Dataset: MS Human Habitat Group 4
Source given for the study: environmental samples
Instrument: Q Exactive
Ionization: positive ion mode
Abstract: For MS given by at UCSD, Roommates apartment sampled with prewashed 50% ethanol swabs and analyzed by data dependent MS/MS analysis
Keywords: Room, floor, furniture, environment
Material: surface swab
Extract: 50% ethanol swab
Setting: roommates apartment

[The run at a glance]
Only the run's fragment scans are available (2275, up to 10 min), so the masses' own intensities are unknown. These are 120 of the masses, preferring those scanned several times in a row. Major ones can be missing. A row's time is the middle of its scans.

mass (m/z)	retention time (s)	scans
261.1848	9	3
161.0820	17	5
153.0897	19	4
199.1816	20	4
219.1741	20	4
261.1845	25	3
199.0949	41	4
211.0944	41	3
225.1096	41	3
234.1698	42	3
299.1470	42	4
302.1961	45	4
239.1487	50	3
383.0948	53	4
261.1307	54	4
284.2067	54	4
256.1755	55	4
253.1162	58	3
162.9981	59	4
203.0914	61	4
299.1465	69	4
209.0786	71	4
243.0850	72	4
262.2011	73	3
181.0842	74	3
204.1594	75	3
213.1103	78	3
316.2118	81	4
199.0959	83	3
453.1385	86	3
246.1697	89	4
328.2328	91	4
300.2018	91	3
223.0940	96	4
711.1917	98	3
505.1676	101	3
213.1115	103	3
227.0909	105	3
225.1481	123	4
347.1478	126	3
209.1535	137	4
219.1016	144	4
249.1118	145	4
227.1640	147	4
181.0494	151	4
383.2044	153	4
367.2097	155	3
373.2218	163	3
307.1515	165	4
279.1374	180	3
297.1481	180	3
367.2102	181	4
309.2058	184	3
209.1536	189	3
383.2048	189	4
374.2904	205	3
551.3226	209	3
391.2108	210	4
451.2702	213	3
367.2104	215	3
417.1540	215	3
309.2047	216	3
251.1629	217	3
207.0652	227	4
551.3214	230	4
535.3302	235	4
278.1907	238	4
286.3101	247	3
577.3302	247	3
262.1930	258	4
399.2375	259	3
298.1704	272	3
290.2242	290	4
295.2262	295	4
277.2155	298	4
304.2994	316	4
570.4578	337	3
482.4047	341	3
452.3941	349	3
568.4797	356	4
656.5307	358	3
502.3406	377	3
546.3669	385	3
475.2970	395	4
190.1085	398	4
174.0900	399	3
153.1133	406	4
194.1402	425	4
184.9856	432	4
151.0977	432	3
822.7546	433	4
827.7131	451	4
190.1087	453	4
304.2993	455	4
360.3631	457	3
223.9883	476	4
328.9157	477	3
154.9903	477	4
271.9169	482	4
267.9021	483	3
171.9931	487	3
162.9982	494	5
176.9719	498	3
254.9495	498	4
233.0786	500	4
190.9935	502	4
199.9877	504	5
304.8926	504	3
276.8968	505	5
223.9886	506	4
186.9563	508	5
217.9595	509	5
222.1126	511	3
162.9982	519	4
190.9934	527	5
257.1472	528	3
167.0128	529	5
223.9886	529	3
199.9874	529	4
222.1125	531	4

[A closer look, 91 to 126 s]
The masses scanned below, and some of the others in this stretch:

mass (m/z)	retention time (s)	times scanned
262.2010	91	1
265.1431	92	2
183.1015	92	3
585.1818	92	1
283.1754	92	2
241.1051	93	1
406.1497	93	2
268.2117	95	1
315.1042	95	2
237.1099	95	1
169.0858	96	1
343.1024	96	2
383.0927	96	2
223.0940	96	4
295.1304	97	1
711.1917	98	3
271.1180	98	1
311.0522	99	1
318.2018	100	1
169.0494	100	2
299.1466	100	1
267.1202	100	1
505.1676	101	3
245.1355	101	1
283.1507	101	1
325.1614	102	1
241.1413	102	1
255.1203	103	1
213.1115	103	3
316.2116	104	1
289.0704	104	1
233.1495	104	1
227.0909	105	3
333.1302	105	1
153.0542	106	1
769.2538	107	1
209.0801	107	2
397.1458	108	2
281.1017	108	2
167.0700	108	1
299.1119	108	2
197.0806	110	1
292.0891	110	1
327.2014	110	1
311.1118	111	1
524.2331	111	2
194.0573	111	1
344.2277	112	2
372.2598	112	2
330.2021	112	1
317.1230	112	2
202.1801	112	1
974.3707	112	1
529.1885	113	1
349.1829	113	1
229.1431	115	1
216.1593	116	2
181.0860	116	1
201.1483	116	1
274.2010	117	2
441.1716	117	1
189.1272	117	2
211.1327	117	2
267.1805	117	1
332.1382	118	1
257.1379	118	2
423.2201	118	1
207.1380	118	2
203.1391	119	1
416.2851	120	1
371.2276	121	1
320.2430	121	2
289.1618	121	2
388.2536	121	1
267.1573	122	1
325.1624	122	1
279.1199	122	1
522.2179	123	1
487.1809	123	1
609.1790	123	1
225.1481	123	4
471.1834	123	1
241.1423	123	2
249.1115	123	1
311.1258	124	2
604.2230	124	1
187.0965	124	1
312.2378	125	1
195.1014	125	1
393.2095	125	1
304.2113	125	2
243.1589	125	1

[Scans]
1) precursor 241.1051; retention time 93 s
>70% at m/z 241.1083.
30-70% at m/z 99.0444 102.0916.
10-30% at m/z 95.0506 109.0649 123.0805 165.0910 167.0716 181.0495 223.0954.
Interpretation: Ion formula probably C12H17O5+.

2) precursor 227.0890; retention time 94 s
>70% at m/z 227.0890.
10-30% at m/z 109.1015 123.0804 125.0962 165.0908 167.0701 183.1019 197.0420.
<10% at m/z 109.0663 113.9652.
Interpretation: The ion is C9H16NaO5+. This ion alone may not settle the call.

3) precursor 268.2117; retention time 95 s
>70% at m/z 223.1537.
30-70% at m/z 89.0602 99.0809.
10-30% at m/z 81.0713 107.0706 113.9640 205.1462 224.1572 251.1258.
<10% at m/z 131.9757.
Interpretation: Ion formula probably C12H30NO5+. The call may need more than this one scan. Estimated probability 0.68.
Assigned peaks: 223.1537 C10H23O5+ (C2H7N lost); 107.0706 C4H11O3+; 99.0809 C6H11O+; 89.0602 C4H9O2+

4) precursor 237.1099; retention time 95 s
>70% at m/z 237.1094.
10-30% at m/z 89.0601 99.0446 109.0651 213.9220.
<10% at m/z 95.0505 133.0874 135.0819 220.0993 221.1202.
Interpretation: Ion formula probably C11H18NaO4+. This scan alone may not settle the call.

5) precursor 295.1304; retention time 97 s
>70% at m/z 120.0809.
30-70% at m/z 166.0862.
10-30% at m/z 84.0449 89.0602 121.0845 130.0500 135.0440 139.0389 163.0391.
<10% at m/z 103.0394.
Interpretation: Small ions: 139.0389 C7H7O3+, 130.0500 C5H8NO3+, 120.0809 C8H10N+, 103.0394 C4H7O3+, 89.0602 C4H9O2+, 84.0449 C4H6NO+. Possible markers: 120.0809 (phenylalanine immonium), 84.0449 (glutamate or glutamine fragment).

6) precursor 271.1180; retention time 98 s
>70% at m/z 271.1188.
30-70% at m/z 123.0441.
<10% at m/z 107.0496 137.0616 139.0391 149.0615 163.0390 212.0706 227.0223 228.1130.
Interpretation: Formula candidates: C13H19O6+ 0.51. The first would be C13H18O6 as [M+H]+. Assuming C13H19O6+: peaks explained: 139.0391 C7H7O3+, 123.0441 C7H7O2+, 107.0496 C7H7O+.

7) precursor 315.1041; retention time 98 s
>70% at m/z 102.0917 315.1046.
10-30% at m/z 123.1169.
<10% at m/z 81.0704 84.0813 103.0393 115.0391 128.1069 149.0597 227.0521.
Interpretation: Small ions: 102.0917 C5H12NO+.

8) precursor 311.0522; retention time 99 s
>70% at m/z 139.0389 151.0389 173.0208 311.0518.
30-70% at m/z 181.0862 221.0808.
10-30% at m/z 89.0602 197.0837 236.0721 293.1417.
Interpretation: The ion is C15H12NaO6+. This ion alone may not settle the call.

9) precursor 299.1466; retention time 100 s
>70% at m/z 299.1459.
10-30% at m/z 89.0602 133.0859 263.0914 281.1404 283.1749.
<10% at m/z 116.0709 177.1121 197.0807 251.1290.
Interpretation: Small ions: 133.0859 C6H13O3+, 116.0709 C5H10NO2+, 89.0602 C4H9O2+. Possible markers: 133.0859 (polyethylene glycol unit), 89.0602 (polyethylene glycol unit).

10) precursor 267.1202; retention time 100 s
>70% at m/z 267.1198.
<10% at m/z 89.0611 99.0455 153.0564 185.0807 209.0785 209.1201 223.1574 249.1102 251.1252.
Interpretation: Likely formula C12H20O5 ([M+Na]+, ion C12H20NaO5+).

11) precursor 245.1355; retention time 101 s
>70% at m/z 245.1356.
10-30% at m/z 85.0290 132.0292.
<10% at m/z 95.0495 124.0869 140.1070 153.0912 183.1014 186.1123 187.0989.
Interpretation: Ion formula probably C10H22NaO5+. This ion alone may not settle the call.

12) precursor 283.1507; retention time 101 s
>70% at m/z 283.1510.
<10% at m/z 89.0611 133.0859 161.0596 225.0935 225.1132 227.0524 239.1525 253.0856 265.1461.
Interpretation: Ion formula probably C13H24NaO5+.

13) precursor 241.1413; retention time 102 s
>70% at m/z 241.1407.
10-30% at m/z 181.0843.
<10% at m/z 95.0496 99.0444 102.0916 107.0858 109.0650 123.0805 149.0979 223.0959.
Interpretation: Ion formula probably C11H22NaO4+. This scan alone may not settle the call.

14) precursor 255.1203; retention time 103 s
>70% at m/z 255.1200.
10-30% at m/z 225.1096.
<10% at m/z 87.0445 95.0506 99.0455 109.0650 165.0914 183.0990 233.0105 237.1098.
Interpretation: Ion formula probably C11H20NaO5+. This ion alone may not settle the call.

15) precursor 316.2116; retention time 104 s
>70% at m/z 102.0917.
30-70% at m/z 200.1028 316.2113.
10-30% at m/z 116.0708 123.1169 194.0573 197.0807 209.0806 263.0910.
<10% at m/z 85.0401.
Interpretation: Likely formula C16H29NO5 ([M+H]+, ion C16H30NO5+). Estimated probability 0.84.
Assigned peaks: 316.2113 C16H30NO5+ precursor; 123.1169 C9H15+; 116.0708 C5H10NO2+; 102.0917 C5H12NO+
Possible structures for C16H29NO5 [M+H]+ (probability): COC(=O)CCC(=O)OCCN1C(C)(C)CC(O)CC1(C)C 13%; not listed 87%

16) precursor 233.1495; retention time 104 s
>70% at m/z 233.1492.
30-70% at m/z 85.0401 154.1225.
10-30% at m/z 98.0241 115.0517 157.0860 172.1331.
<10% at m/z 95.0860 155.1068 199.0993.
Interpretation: Likely formula C10H20N2O4 ([M+H]+, ion C10H21N2O4+). Estimated probability 0.72.
Assigned peaks: 233.1492 C10H21N2O4+ precursor; 172.1331 C9H18NO2+ (CH3NO2 lost); 157.0860 C8H13O3+ (C2H8N2O lost); 155.1068 C9H15O2+ (CH6N2O2 lost); 154.1225 C9H16NO+ (CH5NO3 lost); 98.0241 C4H4NO2+; 95.0860 C7H11+; 85.0401 C3H5N2O+

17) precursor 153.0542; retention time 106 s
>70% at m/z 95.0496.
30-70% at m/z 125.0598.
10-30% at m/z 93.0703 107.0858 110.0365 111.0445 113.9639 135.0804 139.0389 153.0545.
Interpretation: The ion is C8H9O3+. May be an in-source fragment. Estimated probability 1.00.
Assigned peaks: 153.0545 C8H9O3+ precursor; 139.0389 C7H7O3+ (CH2 lost); 125.0598 C7H9O2+ (CO lost); 111.0445 C6H7O2+ (C2H2O lost); 110.0365 C6H6O2+•; 95.0496 C6H7O+ (C2H2O2 lost)

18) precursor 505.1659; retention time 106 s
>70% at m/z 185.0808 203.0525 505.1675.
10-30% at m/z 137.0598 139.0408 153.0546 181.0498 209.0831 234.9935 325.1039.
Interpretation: Tentatively Hovetrichoside A, COc1cc(C(CO)C(OC2OC(CO)C(O)C(O)C2O)c2ccc(O)c(OC)c2)ccc1O or a related isomer (C23H30O11, [M+Na]+). Estimated probability 0.56.
Assigned peaks: 505.1675 C23H30NaO11+ precursor; 325.1039 C17H18NaO5+; 203.0525 C6H12NaO6+; 185.0808 C9H13O4+; 181.0498 C9H9O4+; 153.0546 C8H9O3+; 137.0598 C8H9O2+

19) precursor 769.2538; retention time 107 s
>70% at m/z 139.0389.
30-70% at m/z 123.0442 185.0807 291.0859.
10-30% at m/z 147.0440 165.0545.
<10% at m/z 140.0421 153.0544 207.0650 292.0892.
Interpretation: Ion formula probably C35H45O19+. Estimated probability 0.67.
Assigned peaks: 291.0859 C15H15O6+; 207.0650 C11H11O4+; 185.0807 C9H13O4+; 165.0545 C9H9O3+; 153.0544 C8H9O3+; 147.0440 C9H7O2+; 139.0389 C7H7O3+; 123.0442 C7H7O2+

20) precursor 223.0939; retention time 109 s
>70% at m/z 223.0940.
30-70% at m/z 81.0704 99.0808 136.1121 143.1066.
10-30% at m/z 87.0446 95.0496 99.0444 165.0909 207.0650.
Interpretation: Ion formula probably C10H16NaO4+. This scan alone may not settle the call. Estimated probability 0.85.
Assigned peaks: 223.0940 C10H16NaO4+ precursor; 165.0909 C10H13O2+; 143.1066 C8H15O2+ (C2HNaO2 lost); 99.0808 C6H11O+; 99.0444 C5H7O2+; 95.0496 C6H7O+; 87.0446 C4H7O2+; 81.0704 C6H9+
Possible structures for C10H16O4 [M+Na]+ (probability): Camphoric acid, CC1(C(=O)O)CCC(C(=O)O)C1(C)C 15%; dipiodialide D, CC1CCCC(=O)CC(O)CC(=O)O1 3%; not listed 82%

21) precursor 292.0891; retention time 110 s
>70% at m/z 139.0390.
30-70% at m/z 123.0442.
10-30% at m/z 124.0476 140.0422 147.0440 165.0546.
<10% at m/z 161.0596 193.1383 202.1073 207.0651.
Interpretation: Likely epicatechin, Oc1cc(O)c2c(c1)OC(c1ccc(O)c(O)c1)C(O)C2 (C15H14O6, [M+H]+). Estimated probability 0.76. Class: Flavonoids. The selected precursor is its M+1 isotope peak.

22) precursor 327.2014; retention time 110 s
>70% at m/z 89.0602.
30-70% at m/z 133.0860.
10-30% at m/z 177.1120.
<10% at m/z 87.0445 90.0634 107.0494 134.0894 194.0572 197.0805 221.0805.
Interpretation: Best structure, with high confidence: heptaethylene glycol, OCCOCCOCCOCCOCCOCCOCCO (C14H30O8, [M+H]+). Estimated probability 0.95. Class: Organooxygen compounds.
Assigned peaks: 177.1120 C8H17O4+ from *CCOCCOCCOCCO; 133.0860 C6H13O3+ from *CCOCCOCCO; 89.0602 C4H9O2+ from *CCOCCO
Possible structures for C14H30O8 [M+H]+ (probability): heptaethylene glycol, OCCOCCOCCOCCOCCOCCOCCO 95%; not listed 5%

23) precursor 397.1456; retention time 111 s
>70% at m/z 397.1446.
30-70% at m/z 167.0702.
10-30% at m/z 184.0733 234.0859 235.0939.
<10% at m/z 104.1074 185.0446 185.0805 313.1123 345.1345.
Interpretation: Mass differences fit C6H10O5 to 235.0939. Small ions: 104.1074 C5H14NO+.

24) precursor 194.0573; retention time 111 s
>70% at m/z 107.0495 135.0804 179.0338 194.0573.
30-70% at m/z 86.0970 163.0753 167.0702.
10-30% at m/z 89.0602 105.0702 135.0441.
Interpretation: Small ions: 89.0602 C4H9O2+, 86.0970 C5H12N+. Possible markers: 89.0602 (polyethylene glycol unit), 86.0970 (leucine or isoleucine immonium).

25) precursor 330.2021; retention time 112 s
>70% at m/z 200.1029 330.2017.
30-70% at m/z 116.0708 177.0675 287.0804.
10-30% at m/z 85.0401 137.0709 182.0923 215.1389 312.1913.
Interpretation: Mass differences fit H2O to 312.1913. Small ions: 137.0709 C7H9N2O+, 116.0708 C5H10NO2+, 85.0401 C3H5N2O+.

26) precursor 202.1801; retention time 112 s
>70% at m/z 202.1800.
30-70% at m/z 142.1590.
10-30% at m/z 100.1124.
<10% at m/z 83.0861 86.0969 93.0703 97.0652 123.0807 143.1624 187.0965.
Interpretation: Likely formula C11H23NO2 ([M+H]+, ion C11H24NO2+). Estimated probability 0.90.
Assigned peaks: 202.1800 C11H24NO2+ precursor; 142.1590 C9H20N+ (C2H4O2 lost); 100.1124 C6H14N+; 97.0652 C6H9O+; 93.0703 C7H9+; 86.0969 C5H12N+; 83.0861 C6H11+

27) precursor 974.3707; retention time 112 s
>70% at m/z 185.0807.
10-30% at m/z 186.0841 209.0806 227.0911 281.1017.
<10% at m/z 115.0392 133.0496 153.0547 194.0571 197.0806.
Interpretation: Ion formula probably C40H64NO26+. Estimated probability 0.67.
Assigned peaks: 281.1017 C14H17O6+; 227.0911 C11H15O5+; 209.0806 C11H13O4+; 197.0806 C10H13O4+; 185.0807 C9H13O4+; 153.0547 C8H9O3+; 133.0496 C5H9O4+; 115.0392 C5H7O3+

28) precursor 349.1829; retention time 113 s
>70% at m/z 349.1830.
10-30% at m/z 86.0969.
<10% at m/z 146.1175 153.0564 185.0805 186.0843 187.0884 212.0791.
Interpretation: Elutes with scan 22, and the two masses fit one molecule, C14H30O8, as [M+H]+ there and [M+Na]+ here. Without that clue: Small ions: 146.1175 C7H16NO2+, 86.0969 C5H12N+. Possible markers: 86.0969 (leucine or isoleucine immonium).

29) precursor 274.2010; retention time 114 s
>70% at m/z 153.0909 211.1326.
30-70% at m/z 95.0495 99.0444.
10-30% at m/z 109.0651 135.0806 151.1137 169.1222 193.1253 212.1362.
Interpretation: Likely formula C14H24O4 ([M+NH4]+, ion C14H28NO4+). Estimated probability 0.83.
Assigned peaks: 211.1326 C12H19O3+; 169.1222 C10H17O2+; 135.0806 C9H11O+; 109.0651 C7H9O+; 99.0444 C5H7O2+; 95.0495 C6H7O+

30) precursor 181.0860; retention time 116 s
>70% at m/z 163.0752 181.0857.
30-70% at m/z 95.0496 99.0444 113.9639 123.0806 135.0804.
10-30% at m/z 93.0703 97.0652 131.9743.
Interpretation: The ion is C10H13O3+. Estimated probability 0.99.
Assigned peaks: 181.0857 C10H13O3+ precursor; 163.0752 C10H11O2+ (H2O lost); 135.0804 C9H11O+ (CH2O2 lost); 99.0444 C5H7O2+ (C5H6O lost); 97.0652 C6H9O+ (C4H4O2 lost); 95.0496 C6H7O+ (C4H6O2 lost); 93.0703 C7H9+ (C3H4O3 lost)

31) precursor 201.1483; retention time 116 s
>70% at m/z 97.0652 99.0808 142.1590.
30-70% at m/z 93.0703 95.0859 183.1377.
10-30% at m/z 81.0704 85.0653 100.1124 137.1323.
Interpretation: Mass differences fit H2O to 183.1377, CH2O2 + H2O to 137.1323. Small ions: 137.1323 C10H17+, 99.0808 C6H11O+, 97.0652 C6H9O+, 95.0859 C7H11+, 85.0653 C5H9O+, 81.0704 C6H9+.

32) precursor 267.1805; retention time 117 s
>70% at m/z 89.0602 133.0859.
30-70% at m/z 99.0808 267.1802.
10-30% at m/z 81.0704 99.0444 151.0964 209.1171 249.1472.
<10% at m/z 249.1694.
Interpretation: The ion is C12H27O6+. Estimated probability 1.00.
Assigned peaks: 267.1802 C12H27O6+ precursor; 249.1694 C12H25O5+ (H2O lost); 151.0964 C6H15O4+; 133.0859 C6H13O3+; 99.0808 C6H11O+; 99.0444 C5H7O2+; 89.0602 C4H9O2+; 81.0704 C6H9+

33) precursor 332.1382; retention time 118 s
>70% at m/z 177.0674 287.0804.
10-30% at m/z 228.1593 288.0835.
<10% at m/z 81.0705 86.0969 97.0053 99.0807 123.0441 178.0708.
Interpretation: Mass differences fit C2H7N to 287.0804. Small ions: 86.0969 C5H12N+.

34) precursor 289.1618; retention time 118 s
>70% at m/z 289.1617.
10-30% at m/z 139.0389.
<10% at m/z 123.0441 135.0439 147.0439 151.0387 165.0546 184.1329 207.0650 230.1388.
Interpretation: The ion is C12H26NaO6+. This ion alone may not settle the call.

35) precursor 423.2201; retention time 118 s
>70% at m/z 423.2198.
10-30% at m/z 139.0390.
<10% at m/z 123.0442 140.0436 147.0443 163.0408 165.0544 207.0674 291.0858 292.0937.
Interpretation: Likely formula C17H36O10 ([M+Na]+, ion C17H36NaO10+). This ion alone may not settle the call. Estimated probability 0.88.
Assigned peaks: 423.2198 C17H36NaO10+ precursor; 165.0544 C9H9O3+; 147.0443 C9H7O2+; 139.0390 C7H7O3+; 123.0442 C7H7O2+

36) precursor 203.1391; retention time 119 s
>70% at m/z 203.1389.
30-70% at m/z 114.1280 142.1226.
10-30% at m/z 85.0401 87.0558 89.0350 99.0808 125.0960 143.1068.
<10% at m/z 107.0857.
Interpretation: The ion is C9H19N2O3+. Estimated probability 0.99.
Assigned peaks: 203.1389 C9H19N2O3+ precursor; 143.1068 C8H15O2+ (CH4N2O lost); 142.1226 C8H16NO+ (CH3NO2 lost); 114.1280 C7H16N+ (C2H3NO3 lost); 107.0857 C8H11+; 99.0808 C6H11O+; 89.0350 C2H5N2O2+; 87.0558 C3H7N2O+; 85.0401 C3H5N2O+

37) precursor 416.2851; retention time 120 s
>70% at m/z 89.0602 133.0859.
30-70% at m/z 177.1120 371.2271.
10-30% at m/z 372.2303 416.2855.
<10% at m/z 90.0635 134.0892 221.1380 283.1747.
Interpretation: Likely formula C18H38O9 ([M+NH4]+, ion C18H42NO9+). Estimated probability 0.84. Class: Organooxygen compounds.
Assigned peaks: 416.2855 C18H42NO9+ precursor; 371.2271 C16H35O9+ (C2H7N lost); 283.1747 C12H27O7+; 221.1380 C10H21O5+; 177.1120 C8H17O4+; 133.0859 C6H13O3+; 89.0602 C4H9O2+
Possible structures for C18H38O9 [M+NH4]+ (probability): 3,6,9,12,15,18,21,24-octaoxahexacosan-1-ol, CCOCCOCCOCCOCCOCCOCCOCCOCCO 41%; not listed 59%

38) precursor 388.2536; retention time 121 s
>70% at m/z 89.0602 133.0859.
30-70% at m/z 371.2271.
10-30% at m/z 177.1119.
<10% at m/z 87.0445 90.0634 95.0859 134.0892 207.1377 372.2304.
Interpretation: Likely Octaethylene glycol, OCCOCCOCCOCCOCCOCCOCCOCCO (C16H34O9, [M+NH4]+). Estimated probability 0.90. Class: Organooxygen compounds.
Assigned peaks: 371.2271 C16H35O9+ (NH3 lost); 177.1119 C8H17O4+ from *CCOCCOCCOCCO; 133.0859 C6H13O3+ from *CCOCCOCCO; 89.0602 C4H9O2+ from *CCOCCO; 87.0445 C4H7O2+
Possible structures for C16H34O9 [M+NH4]+ (probability): Octaethylene glycol, OCCOCCOCCOCCOCCOCCOCCOCCO 90%; not listed 10%

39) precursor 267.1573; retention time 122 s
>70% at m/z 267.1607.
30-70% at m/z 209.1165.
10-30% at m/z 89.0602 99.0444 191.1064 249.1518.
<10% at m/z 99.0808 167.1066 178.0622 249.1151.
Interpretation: Small ions: 99.0808 C6H11O+, 99.0444 C5H7O2+, 89.0602 C4H9O2+. Possible markers: 89.0602 (polyethylene glycol unit).

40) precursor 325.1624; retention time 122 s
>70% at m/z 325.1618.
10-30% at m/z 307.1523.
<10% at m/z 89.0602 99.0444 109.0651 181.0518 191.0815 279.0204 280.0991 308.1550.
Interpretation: Ion formula probably C15H26NaO6+. This scan alone may not settle the call.

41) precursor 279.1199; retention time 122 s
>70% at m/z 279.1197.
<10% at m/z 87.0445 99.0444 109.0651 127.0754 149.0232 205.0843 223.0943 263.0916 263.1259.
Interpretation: Small ions: 127.0754 C7H11O2+, 109.0651 C7H9O+, 99.0444 C5H7O2+, 87.0445 C4H7O2+.

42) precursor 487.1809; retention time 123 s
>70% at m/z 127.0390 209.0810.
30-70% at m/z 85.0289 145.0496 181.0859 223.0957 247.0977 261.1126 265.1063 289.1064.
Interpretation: The ion is C22H31O12+. Estimated probability 0.98.
Assigned peaks: 289.1064 C16H17O5+; 265.1063 C14H17O5+; 261.1126 C15H17O4+; 223.0957 C12H15O4+; 209.0810 C11H13O4+; 181.0859 C10H13O3+; 145.0496 C6H9O4+; 127.0390 C6H7O3+; 85.0289 C4H5O2+

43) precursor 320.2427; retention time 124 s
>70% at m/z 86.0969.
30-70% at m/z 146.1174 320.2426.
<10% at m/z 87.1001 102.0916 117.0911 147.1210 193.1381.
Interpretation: Small ions: 146.1174 C7H16NO2+, 86.0969 C5H12N+. Possible markers: 86.0969 (leucine or isoleucine immonium). Formula candidates: C16H34NO5+ 0.88.

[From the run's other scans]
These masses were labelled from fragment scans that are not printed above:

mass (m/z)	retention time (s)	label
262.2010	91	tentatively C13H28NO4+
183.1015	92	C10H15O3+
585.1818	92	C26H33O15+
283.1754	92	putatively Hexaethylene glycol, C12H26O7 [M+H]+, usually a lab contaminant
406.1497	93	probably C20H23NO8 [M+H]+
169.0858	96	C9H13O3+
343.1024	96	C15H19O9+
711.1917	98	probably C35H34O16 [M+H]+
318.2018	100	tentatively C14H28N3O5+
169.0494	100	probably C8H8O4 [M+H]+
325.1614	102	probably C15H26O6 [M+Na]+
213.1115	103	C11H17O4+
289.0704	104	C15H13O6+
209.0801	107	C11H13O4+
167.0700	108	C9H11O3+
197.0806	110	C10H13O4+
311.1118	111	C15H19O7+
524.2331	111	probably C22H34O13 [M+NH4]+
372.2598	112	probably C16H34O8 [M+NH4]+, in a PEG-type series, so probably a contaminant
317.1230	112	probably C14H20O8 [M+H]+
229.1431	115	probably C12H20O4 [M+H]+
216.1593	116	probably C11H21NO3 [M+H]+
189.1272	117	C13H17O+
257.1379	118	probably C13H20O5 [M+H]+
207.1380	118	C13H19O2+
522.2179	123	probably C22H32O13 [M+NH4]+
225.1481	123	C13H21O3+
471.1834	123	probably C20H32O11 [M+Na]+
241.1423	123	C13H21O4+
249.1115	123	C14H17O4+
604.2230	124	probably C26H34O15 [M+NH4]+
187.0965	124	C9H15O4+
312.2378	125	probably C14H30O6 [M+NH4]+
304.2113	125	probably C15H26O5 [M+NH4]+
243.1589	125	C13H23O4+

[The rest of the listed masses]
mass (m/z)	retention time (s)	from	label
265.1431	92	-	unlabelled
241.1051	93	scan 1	tentatively C12H17O5+
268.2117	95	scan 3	tentatively C12H30NO5+
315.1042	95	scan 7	unlabelled
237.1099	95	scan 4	tentatively C11H18NaO4+
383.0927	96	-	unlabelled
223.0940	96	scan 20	tentatively C10H16NaO4+
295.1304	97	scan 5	unlabelled
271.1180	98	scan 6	unlabelled
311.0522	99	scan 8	probably C15H12NaO6+
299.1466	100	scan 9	unlabelled
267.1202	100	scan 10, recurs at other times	probably C12H20O5 [M+Na]+ (perhaps background, or a peak's tail)
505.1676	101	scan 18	tentatively Hovetrichoside A or an isomer, C23H30O11 [M+Na]+
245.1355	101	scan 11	tentatively C10H22NaO5+
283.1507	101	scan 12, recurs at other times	tentatively C13H24NaO5+ (perhaps background, or a peak's tail)
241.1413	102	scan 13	tentatively C11H22NaO4+
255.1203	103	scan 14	tentatively C11H20NaO5+
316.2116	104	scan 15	probably C16H29NO5 [M+H]+
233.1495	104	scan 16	probably C10H20N2O4 [M+H]+
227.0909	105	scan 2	probably C9H16NaO5+
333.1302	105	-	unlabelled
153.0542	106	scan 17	C8H9O3+
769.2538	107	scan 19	tentatively C35H45O19+
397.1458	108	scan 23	unlabelled
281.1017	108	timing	probably [M+H-2H2O]+ of the molecule that gives 317.1230 (C14H20O8)
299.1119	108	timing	probably [M+H-H2O]+ of the molecule that gives 317.1230 (C14H20O8)
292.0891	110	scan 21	perhaps an isotope peak of C15H15O6+
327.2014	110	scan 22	heptaethylene glycol, C14H30O8 [M+H]+, usually a lab contaminant
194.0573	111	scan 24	unlabelled
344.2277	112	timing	probably [M+NH4]+ of the molecule that gives 327.2014 (heptaethylene glycol), usually a lab contaminant
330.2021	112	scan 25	unlabelled
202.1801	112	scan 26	probably C11H23NO2 [M+H]+
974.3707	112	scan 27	tentatively C40H64NO26+
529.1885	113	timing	probably [M+Na]+ of the molecule that gives 524.2331 (C22H34O13)
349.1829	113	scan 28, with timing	probably [M+Na]+ of the molecule that gives 327.2014 (heptaethylene glycol), usually a lab contaminant
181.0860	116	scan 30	C10H13O3+
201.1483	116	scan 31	unlabelled
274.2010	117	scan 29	probably C14H24O4 [M+NH4]+
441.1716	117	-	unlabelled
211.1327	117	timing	probably [M+H-H2O]+ of the molecule that gives 229.1431 (C12H20O4)
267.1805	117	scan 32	C12H27O6+
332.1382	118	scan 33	unlabelled
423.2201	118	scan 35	probably C17H36O10 [M+Na]+
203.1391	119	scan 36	C9H19N2O3+
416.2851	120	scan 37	probably C18H38O9 [M+NH4]+, in a PEG-type series, so probably a contaminant
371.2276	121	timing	probably [M+H]+ of the molecule that gives 388.2536 (likely Octaethylene glycol), usually a lab contaminant
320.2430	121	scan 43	unlabelled
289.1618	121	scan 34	probably C12H26NaO6+
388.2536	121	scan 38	likely Octaethylene glycol, C16H34O9 [M+NH4]+, usually a lab contaminant
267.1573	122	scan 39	unlabelled
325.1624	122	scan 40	tentatively C15H26NaO6+
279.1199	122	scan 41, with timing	probably [M+Na]+ of the molecule that gives 257.1379 (C13H20O5)
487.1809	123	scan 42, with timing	probably [M+H-H2O]+ of the molecule that gives 522.2179 (C22H32O13)
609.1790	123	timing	probably [M+Na]+ of the molecule that gives 604.2230 (C26H34O15)
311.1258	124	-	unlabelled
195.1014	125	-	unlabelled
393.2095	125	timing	probably [M+Na]+ of the molecule that gives 388.2536 (likely Octaethylene glycol), usually a lab contaminant

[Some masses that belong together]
- At 110 s, 3 masses probably come from one molecule, heptaethylene glycol (C14H30O8), usually a lab contaminant: 327.2014 [M+H]+, 349.1829 [M+Na]+ and 344.2277 [M+NH4]+.
- At 111 s, 2 masses probably come from one molecule, C22H34O13: 524.2331 [M+NH4]+ and 529.1885 [M+Na]+.
- At 112 s, 3 masses probably come from one molecule, C14H20O8: 317.1230 [M+H]+, 299.1119 [M+H-H2O]+ and 281.1017 [M+H-2H2O]+.
- At 115 s, 2 masses probably come from one molecule, C12H20O4: 229.1431 [M+H]+ and 211.1327 [M+H-H2O]+.
- At 118 s, 2 masses probably come from one molecule, C13H20O5: 257.1379 [M+H]+ and 279.1199 [M+Na]+.
- At 121 s, 3 masses probably come from one molecule, likely Octaethylene glycol (C16H34O9), usually a lab contaminant: 388.2536 [M+NH4]+, 371.2276 [M+H]+ and 393.2095 [M+Na]+.
- At 123 s, 2 masses probably come from one molecule, C22H32O13: 522.2179 [M+NH4]+ and 487.1809 [M+H-H2O]+.
- At 124 s, 2 masses probably come from one molecule, C26H34O15: 604.2230 [M+NH4]+ and 609.1790 [M+Na]+.